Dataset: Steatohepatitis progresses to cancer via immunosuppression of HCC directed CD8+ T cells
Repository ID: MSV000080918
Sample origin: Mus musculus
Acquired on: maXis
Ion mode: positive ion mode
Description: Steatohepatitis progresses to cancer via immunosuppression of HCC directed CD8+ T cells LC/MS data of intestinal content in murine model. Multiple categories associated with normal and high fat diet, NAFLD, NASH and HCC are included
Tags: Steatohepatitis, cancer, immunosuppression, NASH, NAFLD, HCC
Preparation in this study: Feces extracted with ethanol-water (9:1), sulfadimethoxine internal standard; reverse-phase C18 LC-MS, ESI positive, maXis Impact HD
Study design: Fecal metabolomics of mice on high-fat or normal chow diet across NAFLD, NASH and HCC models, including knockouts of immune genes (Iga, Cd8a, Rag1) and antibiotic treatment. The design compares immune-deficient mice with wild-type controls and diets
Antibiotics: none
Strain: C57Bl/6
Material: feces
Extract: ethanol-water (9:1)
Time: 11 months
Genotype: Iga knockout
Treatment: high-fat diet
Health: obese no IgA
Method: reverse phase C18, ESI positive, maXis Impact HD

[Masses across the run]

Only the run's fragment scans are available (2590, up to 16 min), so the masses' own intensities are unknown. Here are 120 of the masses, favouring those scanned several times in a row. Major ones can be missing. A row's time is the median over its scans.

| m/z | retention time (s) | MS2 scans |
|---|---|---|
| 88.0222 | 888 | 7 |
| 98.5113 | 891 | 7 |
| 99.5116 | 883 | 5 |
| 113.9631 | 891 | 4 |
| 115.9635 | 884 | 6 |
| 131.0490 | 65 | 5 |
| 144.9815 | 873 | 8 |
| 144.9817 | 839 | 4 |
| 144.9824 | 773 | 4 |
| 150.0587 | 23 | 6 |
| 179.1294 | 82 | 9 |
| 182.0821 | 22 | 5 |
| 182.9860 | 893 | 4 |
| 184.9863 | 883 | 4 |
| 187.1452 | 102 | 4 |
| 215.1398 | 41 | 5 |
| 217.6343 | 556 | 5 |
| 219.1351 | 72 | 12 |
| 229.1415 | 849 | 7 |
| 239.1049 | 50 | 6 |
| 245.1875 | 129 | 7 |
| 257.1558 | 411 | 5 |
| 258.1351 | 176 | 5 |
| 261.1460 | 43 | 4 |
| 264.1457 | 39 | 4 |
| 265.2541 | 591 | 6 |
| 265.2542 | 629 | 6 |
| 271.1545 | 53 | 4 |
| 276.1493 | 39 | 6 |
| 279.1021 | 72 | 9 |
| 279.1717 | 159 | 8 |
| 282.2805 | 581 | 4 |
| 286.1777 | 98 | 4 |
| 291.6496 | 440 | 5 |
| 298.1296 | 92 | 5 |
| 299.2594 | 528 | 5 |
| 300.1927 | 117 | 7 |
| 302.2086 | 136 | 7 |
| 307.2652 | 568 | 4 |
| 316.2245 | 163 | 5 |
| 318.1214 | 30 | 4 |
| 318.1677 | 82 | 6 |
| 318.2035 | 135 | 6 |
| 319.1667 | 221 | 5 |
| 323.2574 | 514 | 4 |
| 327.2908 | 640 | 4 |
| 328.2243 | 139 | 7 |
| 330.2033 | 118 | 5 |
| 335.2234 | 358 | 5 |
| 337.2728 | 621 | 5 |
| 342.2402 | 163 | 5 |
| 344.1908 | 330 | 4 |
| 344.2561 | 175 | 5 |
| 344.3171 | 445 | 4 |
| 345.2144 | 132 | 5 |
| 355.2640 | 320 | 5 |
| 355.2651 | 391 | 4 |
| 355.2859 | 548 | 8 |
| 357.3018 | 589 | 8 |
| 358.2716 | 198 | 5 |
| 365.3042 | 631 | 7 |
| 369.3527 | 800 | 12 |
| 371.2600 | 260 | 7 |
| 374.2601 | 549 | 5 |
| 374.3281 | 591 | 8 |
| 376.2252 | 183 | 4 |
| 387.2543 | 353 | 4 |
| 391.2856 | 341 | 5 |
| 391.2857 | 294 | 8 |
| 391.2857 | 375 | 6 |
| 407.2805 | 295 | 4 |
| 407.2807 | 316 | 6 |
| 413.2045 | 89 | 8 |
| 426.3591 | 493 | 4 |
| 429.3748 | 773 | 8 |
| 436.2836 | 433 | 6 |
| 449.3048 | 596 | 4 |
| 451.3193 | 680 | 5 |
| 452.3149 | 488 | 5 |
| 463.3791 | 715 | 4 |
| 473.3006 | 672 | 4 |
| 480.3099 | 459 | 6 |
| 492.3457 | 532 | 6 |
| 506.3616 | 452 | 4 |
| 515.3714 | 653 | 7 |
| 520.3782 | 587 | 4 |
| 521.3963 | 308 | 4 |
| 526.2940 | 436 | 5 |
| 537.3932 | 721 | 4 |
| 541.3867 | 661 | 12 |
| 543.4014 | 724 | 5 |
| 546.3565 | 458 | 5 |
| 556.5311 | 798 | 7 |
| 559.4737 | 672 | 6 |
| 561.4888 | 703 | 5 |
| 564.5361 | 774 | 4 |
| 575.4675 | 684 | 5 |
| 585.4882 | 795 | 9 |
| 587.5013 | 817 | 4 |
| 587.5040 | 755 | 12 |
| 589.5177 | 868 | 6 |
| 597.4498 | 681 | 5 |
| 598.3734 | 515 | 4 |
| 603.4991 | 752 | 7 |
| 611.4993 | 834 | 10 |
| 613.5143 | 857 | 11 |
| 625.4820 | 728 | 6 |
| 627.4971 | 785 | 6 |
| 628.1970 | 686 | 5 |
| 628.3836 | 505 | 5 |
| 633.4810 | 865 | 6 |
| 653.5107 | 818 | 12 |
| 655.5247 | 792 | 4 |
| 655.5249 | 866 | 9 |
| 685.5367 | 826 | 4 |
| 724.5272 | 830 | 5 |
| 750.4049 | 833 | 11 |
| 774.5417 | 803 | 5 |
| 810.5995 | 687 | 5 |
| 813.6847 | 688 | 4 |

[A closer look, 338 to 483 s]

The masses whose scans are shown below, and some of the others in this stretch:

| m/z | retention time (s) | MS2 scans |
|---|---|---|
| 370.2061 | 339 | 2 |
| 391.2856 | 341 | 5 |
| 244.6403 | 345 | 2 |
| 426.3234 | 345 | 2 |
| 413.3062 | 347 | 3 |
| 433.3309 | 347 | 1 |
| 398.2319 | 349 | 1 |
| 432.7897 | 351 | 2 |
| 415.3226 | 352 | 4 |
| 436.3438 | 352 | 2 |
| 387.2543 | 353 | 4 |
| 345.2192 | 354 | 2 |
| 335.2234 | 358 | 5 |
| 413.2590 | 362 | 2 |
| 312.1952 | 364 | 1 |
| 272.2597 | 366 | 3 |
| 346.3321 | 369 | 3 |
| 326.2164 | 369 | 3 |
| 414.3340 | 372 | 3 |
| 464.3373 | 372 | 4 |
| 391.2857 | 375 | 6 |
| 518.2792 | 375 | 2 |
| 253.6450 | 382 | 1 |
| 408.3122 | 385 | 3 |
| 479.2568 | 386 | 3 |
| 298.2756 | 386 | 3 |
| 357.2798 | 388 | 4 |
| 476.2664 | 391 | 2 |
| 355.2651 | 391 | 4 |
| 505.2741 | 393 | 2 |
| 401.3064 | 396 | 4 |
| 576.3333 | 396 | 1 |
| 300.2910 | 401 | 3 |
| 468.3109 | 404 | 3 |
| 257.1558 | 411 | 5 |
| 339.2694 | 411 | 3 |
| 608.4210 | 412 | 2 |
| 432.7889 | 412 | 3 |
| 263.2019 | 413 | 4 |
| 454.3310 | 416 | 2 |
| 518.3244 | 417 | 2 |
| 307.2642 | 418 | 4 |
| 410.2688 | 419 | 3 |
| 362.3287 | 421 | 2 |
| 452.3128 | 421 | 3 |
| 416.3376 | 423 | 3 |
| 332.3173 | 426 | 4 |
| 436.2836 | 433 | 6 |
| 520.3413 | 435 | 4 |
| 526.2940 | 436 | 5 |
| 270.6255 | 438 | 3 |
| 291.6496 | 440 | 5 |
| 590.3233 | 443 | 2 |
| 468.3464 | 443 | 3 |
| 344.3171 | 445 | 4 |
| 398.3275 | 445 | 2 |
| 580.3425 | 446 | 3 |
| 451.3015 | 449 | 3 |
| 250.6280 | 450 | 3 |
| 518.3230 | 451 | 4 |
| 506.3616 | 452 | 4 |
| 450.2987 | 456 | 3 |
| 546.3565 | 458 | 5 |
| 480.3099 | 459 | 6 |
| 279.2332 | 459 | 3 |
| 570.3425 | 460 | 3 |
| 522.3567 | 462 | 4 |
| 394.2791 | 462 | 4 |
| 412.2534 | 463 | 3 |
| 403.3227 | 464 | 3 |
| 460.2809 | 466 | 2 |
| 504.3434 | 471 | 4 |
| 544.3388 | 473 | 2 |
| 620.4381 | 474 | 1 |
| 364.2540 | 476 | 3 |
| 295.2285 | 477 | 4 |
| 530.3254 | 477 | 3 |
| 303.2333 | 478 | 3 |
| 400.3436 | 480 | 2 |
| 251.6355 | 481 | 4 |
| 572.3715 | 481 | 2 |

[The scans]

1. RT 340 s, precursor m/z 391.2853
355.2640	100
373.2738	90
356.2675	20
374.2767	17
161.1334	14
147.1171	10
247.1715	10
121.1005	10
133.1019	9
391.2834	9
Assigned product ions: 373.2738 C24H37O3+, 355.2640 C24H35O2+, 161.1334 C12H17+. The ion is C24H39O4+. Class: Steroids and steroid derivatives.

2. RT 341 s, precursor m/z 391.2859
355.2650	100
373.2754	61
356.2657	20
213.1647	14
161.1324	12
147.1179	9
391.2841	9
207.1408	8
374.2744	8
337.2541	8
The ion is C24H39O4+.

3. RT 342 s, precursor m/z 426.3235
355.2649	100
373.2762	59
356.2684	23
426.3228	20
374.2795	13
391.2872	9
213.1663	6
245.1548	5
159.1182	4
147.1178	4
Fragment formulas: 391.2872 C24H39O4+, 373.2762 C24H37O3+, 355.2649 C24H35O2+, 159.1182 C12H15+, 147.1178 C11H15+. [M+NH4]+ of cholic acid (C24H40O5); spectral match. CC(CCC(=O)O)C1CCC2C3C(O)CC4CC(O)CCC4(C)C3CC(O)C12C. Belongs to Lipids and lipid-like molecules / Steroids and steroid derivatives.

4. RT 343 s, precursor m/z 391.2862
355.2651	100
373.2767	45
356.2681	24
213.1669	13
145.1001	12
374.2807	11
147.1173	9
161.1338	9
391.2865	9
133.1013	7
Appears at about the same time as scan 3, and the two masses fit one molecule, C24H40O5, as [M+NH4]+ there and [M+H-H2O]+ here. The ion is then C24H39O4+.

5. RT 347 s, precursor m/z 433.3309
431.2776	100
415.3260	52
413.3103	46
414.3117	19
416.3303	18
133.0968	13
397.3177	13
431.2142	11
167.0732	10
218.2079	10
Ion formula probably C27H45O4+. A better scan would help confirm this. Much of the strong signal is not assigned to this ion.

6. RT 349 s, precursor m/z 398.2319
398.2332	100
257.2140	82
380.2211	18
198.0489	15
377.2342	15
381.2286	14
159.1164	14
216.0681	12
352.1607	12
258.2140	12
LPE 12:0, C17H36NO7P, [M+H]+; lysophosphatidylethanolamine by its class-specific fragments.

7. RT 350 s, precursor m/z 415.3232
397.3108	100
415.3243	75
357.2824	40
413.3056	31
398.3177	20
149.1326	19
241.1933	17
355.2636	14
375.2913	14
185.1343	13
The ion is C27H43O3+.

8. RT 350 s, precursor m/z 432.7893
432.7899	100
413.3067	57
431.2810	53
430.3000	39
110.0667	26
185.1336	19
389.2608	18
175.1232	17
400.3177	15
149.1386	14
Small ions: 149.1386 C5H17N4O+.

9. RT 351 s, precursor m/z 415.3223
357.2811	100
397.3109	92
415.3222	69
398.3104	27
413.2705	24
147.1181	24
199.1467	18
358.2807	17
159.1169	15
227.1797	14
The ion is C27H43O3+.

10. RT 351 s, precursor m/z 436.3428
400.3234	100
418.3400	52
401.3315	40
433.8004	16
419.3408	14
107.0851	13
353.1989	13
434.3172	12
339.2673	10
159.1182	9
The ion is C26H46NO4+.

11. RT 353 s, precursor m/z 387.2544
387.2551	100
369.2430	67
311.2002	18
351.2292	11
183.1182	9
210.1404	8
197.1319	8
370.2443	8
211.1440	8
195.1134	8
Fragment formulas: 369.2430 C24H33O3+, 311.2002 C21H27O2+. The ion is C24H35O4+.

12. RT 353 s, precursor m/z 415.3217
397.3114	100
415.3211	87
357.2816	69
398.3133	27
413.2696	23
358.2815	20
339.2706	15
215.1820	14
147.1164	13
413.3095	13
The ion is C27H43O3+. Class: Steroids and steroid derivatives.

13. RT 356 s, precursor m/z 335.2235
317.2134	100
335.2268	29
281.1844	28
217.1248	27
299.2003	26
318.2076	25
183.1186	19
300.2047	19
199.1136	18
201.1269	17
The ion is C20H31O4+.

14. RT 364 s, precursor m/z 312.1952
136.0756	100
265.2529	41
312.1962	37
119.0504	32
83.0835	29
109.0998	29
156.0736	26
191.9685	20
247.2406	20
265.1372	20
Ion formula probably C20H26NO2+. A better scan would help confirm this. Much of the strong signal is not assigned to this ion.

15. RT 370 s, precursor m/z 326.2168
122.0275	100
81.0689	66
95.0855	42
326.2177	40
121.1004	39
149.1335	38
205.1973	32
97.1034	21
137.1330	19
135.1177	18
Peaks explained: 122.0275 C3H8NO2S+, 121.1004 C9H13+, 95.0855 C7H11+, 81.0689 C6H9+. The ion is C18H32NO2S+.
Candidates for C18H31NO2S [M+H]+, with the chance of each:
S-farnesylcysteine, CC(C)=CCCC(C)=CCCC(C)=CCSCC(N)C(=O)O, p=21%
CC(C)=CCCC(C)=CCCC(C)=CCNC(CS)C(=O)O, p=18%
CC(C)=CCCC(C)=CCCC(C)=CCSCCC(=O)NO, p=6%
not listed, p=55%

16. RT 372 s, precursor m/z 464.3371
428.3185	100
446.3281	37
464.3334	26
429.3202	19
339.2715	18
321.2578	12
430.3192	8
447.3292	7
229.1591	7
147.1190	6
[M+H]+ of C27H45NO5. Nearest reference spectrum Ala-DCA, CC(NC(=O)CCC(C)C1CCC2C3CCC4CC(O)CCC4(C)C3CC(O)C12C)C(=O)O; the fit is partial, so an isomer is as likely. Could also be Alanine conjugated chenodeoxycholic acid (CC(NC(=O)CCC(C)C1CCC2C3C(O)CC4CC(O)CCC4(C)C3CCC12C)C(=O)O).

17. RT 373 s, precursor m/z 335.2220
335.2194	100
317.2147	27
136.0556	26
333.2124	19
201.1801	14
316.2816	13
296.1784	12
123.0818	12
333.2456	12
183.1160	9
C20H31O4+; most likely C20H30O4 as [M+H]+. No structure assigned.

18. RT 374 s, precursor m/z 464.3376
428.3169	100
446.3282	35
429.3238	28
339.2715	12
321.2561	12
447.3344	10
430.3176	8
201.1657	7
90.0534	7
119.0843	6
C27H46NO5+; most likely C27H45NO5 as [M+H]+. No structure assigned. Class: Steroids and steroid derivatives.
Candidates for C27H45NO5 [M+H]+, with the chance of each:
CC(CCC(=O)N(C)CC(=O)O)C1CCC2C3CCC4CC(O)CCC4(C)C3CC(O)C12C, p=7%
Sarcoursodeoxycholic acid, CC(CCC(=O)N(C)CC(=O)O)C1CCC2C3C(O)CC4CC(O)CCC4(C)C3CCC12C, p=3%
not listed, p=90%

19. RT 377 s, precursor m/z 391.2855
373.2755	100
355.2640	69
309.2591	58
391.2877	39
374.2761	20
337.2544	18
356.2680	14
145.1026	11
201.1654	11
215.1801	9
Peaks explained: 373.2755 C24H37O3+, 355.2640 C24H35O2+. Formula C24H38O4, ion [M+H]+. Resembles 12-Ketolithocholic acid (CC(CCC(=O)O)C1CCC2C3CCC4CC(O)CCC4(C)C3CC(=O)C12C) but not peak for peak; possibly an isomer. Class: Lipids and lipid-like molecules > Steroids and steroid derivatives.

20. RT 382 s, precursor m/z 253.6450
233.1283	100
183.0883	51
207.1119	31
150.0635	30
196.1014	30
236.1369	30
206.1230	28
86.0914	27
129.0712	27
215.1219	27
No annotation.

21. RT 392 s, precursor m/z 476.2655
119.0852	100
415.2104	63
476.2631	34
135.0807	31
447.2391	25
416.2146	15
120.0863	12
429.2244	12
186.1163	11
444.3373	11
Small ions: 119.0852 C9H11+.

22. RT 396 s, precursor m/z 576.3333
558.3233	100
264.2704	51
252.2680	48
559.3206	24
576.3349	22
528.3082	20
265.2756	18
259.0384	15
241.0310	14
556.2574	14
Neutral losses: H2O to 558.3233. Tentative formulas, best first: C35H46NO6+, score 0.70; C28H51NO9P+, score 0.28.

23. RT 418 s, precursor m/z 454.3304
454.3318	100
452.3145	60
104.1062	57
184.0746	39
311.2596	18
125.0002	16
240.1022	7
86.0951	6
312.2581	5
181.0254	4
Fragments: 311.2596 C19H35O3+, 104.1062 C5H14NO+. The ion is C22H49NO6P+.

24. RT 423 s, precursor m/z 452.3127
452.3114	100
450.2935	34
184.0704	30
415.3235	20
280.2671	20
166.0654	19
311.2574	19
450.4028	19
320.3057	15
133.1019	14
The ion is C22H47NO6P+. A better scan would help confirm this.

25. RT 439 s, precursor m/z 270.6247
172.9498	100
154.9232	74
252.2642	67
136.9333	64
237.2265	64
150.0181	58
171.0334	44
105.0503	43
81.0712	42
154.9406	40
Likely inorganic or metal-containing ion. A better scan would help confirm this.

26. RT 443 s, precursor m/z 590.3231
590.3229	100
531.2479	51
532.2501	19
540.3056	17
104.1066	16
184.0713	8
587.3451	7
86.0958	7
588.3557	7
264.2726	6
Neutral losses: C3H9N to 531.2479. Fragment formulas: 531.2479 C27H41NaO7P+, 104.1066 C5H14NO+, 86.0958 C5H12N+. Probably LPC 22:6, C30H50NO7P, as [M+Na]+.

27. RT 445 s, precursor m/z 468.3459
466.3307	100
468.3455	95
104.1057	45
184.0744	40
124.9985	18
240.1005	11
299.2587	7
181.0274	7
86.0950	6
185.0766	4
The ion is C23H51NO6P+.

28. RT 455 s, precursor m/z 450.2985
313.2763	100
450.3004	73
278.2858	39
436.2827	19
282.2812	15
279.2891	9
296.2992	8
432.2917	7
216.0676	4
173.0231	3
Ion formula probably C22H45NO6P+. A better scan would help confirm this.

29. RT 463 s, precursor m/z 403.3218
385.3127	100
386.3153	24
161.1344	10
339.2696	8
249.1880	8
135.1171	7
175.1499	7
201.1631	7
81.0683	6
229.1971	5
The ion is C26H43O3+. Class: Steroids and steroid derivatives.

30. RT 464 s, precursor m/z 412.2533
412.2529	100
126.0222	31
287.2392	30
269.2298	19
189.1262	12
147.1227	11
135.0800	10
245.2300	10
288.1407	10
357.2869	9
Ion formula probably C22H38NO4S+.

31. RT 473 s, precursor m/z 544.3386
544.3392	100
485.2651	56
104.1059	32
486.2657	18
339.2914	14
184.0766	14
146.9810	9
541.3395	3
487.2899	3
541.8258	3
Assigned product ions: 485.2651 C23H43NaO7P+, 104.1059 C5H14NO+. C26H52NNaO7P+; most likely C26H52NO7P as [M+Na]+. No structure assigned.

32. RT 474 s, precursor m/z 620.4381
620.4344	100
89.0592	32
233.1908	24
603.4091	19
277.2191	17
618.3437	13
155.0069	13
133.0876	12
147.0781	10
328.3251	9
Neutral losses: NH3 to 603.4091. Fragment formulas: 233.1908 C16H25O+, 89.0592 C4H9O2+. Ion formula probably C32H62NO10+.

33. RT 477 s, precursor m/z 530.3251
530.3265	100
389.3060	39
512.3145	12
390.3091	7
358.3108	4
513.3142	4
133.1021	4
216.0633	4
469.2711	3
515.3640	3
Peaks explained: 512.3145 C27H47NO6P+, 389.3060 C25H41O3+, 358.3108 C24H40NO+. Level 3: LPE 22:4 | C27H48NO7P | [M+H]+.

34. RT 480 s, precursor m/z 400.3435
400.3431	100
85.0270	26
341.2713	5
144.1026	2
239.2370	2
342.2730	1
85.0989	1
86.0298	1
Fragment formulas: 341.2713 C20H37O4+, 144.1026 C7H14NO2+. [M+H]+ of CAR 16:0, C23H45NO4 (rule-based lipid annotation).

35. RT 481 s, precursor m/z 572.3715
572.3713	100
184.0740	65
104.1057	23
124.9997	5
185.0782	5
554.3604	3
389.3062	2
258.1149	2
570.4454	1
[M+H]+ of LPC 22:4, C30H54NO7P (rule-based lipid annotation).

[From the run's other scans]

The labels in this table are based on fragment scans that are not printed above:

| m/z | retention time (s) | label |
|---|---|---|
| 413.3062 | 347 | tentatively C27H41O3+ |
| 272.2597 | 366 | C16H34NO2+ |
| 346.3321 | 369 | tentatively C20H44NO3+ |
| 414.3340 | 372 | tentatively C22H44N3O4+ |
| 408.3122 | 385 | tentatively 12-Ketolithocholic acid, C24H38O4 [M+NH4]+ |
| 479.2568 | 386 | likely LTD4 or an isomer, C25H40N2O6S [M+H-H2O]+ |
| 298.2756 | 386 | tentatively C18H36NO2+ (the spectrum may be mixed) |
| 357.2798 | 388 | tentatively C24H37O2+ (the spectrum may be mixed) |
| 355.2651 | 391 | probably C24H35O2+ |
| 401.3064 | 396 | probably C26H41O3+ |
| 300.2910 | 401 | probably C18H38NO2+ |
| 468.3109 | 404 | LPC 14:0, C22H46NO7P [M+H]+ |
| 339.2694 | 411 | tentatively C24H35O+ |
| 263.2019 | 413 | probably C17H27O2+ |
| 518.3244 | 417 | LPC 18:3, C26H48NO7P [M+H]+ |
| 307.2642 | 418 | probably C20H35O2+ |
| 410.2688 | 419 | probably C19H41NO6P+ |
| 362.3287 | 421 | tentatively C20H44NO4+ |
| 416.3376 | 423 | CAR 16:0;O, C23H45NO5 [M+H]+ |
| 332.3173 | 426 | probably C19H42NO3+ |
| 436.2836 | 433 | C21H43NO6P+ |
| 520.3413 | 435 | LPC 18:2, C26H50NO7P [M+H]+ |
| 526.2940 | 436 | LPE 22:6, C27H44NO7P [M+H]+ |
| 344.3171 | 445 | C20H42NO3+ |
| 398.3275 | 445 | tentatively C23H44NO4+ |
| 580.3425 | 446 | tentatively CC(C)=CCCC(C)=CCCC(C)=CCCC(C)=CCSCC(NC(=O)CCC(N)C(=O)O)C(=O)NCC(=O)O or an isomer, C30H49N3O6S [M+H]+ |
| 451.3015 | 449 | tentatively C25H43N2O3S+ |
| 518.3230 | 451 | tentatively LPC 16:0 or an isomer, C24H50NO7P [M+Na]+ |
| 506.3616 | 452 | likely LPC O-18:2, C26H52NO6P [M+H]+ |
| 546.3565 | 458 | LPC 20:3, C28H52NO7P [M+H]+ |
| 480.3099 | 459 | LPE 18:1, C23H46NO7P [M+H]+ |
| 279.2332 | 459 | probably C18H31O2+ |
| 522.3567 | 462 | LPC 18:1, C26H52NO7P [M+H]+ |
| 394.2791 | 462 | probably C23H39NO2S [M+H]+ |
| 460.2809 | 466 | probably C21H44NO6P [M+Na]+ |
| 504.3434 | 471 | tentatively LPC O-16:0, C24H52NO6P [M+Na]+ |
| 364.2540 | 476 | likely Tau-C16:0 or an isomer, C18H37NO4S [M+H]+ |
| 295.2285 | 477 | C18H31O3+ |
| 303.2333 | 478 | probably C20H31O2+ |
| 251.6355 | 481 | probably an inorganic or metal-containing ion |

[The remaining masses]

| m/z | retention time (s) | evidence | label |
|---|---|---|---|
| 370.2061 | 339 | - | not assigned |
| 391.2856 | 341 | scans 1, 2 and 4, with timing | probably [M+H-H2O]+ of the molecule that gives 426.3234 (putatively cholic acid) |
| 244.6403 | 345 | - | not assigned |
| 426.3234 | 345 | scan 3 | putatively cholic acid, C24H40O5 [M+NH4]+ |
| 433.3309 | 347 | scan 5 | tentatively C27H45O4+ (the spectrum may be mixed) |
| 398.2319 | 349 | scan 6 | LPE 12:0, C17H36NO7P [M+H]+ |
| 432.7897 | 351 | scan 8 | not assigned |
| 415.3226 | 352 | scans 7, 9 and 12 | C27H43O3+ |
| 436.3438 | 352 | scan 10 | C26H46NO4+ |
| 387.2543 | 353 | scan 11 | C24H35O4+ |
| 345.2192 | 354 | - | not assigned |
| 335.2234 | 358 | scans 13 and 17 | probably C20H30O4 [M+H]+ |
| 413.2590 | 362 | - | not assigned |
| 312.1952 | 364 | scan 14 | tentatively C20H26NO2+ (the spectrum may be mixed) |
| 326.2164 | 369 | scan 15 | C18H32NO2S+ |
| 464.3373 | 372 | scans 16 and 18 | tentatively Ala-DCA or an isomer, C27H45NO5 [M+H]+ |
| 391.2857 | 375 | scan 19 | tentatively 12-Ketolithocholic acid or an isomer, C24H38O4 [M+H]+ |
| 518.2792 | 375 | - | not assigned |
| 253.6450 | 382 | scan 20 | not assigned |
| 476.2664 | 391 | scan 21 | not assigned |
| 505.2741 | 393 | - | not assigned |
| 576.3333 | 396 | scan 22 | not assigned |
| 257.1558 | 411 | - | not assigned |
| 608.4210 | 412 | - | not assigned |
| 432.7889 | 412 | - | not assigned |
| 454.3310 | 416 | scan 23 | probably C22H49NO6P+ |
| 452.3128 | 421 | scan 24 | probably C22H47NO6P+ |
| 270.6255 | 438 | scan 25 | probably an inorganic or metal-containing ion |
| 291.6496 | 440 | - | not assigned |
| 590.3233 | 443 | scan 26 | likely LPC 22:6, C30H50NO7P [M+Na]+ |
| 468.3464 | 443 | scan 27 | probably C23H51NO6P+ |
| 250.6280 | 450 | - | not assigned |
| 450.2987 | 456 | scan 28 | tentatively C22H45NO6P+ |
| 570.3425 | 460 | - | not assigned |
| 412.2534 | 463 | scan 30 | tentatively C22H38NO4S+ |
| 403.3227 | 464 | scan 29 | C26H43O3+ |
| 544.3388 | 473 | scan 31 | probably C26H52NO7P [M+Na]+ |
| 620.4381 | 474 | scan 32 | tentatively C32H62NO10+ |
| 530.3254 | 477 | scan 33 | LPE 22:4, C27H48NO7P [M+H]+ |
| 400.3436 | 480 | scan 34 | CAR 16:0, C23H45NO4 [M+H]+ |
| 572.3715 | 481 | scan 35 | LPC 22:4, C30H54NO7P [M+H]+ |

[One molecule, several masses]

- At 345 s, 2 masses probably come from one molecule, putatively cholic acid (C24H40O5): 426.3234 [M+NH4]+ and 391.2856 [M+H-H2O]+.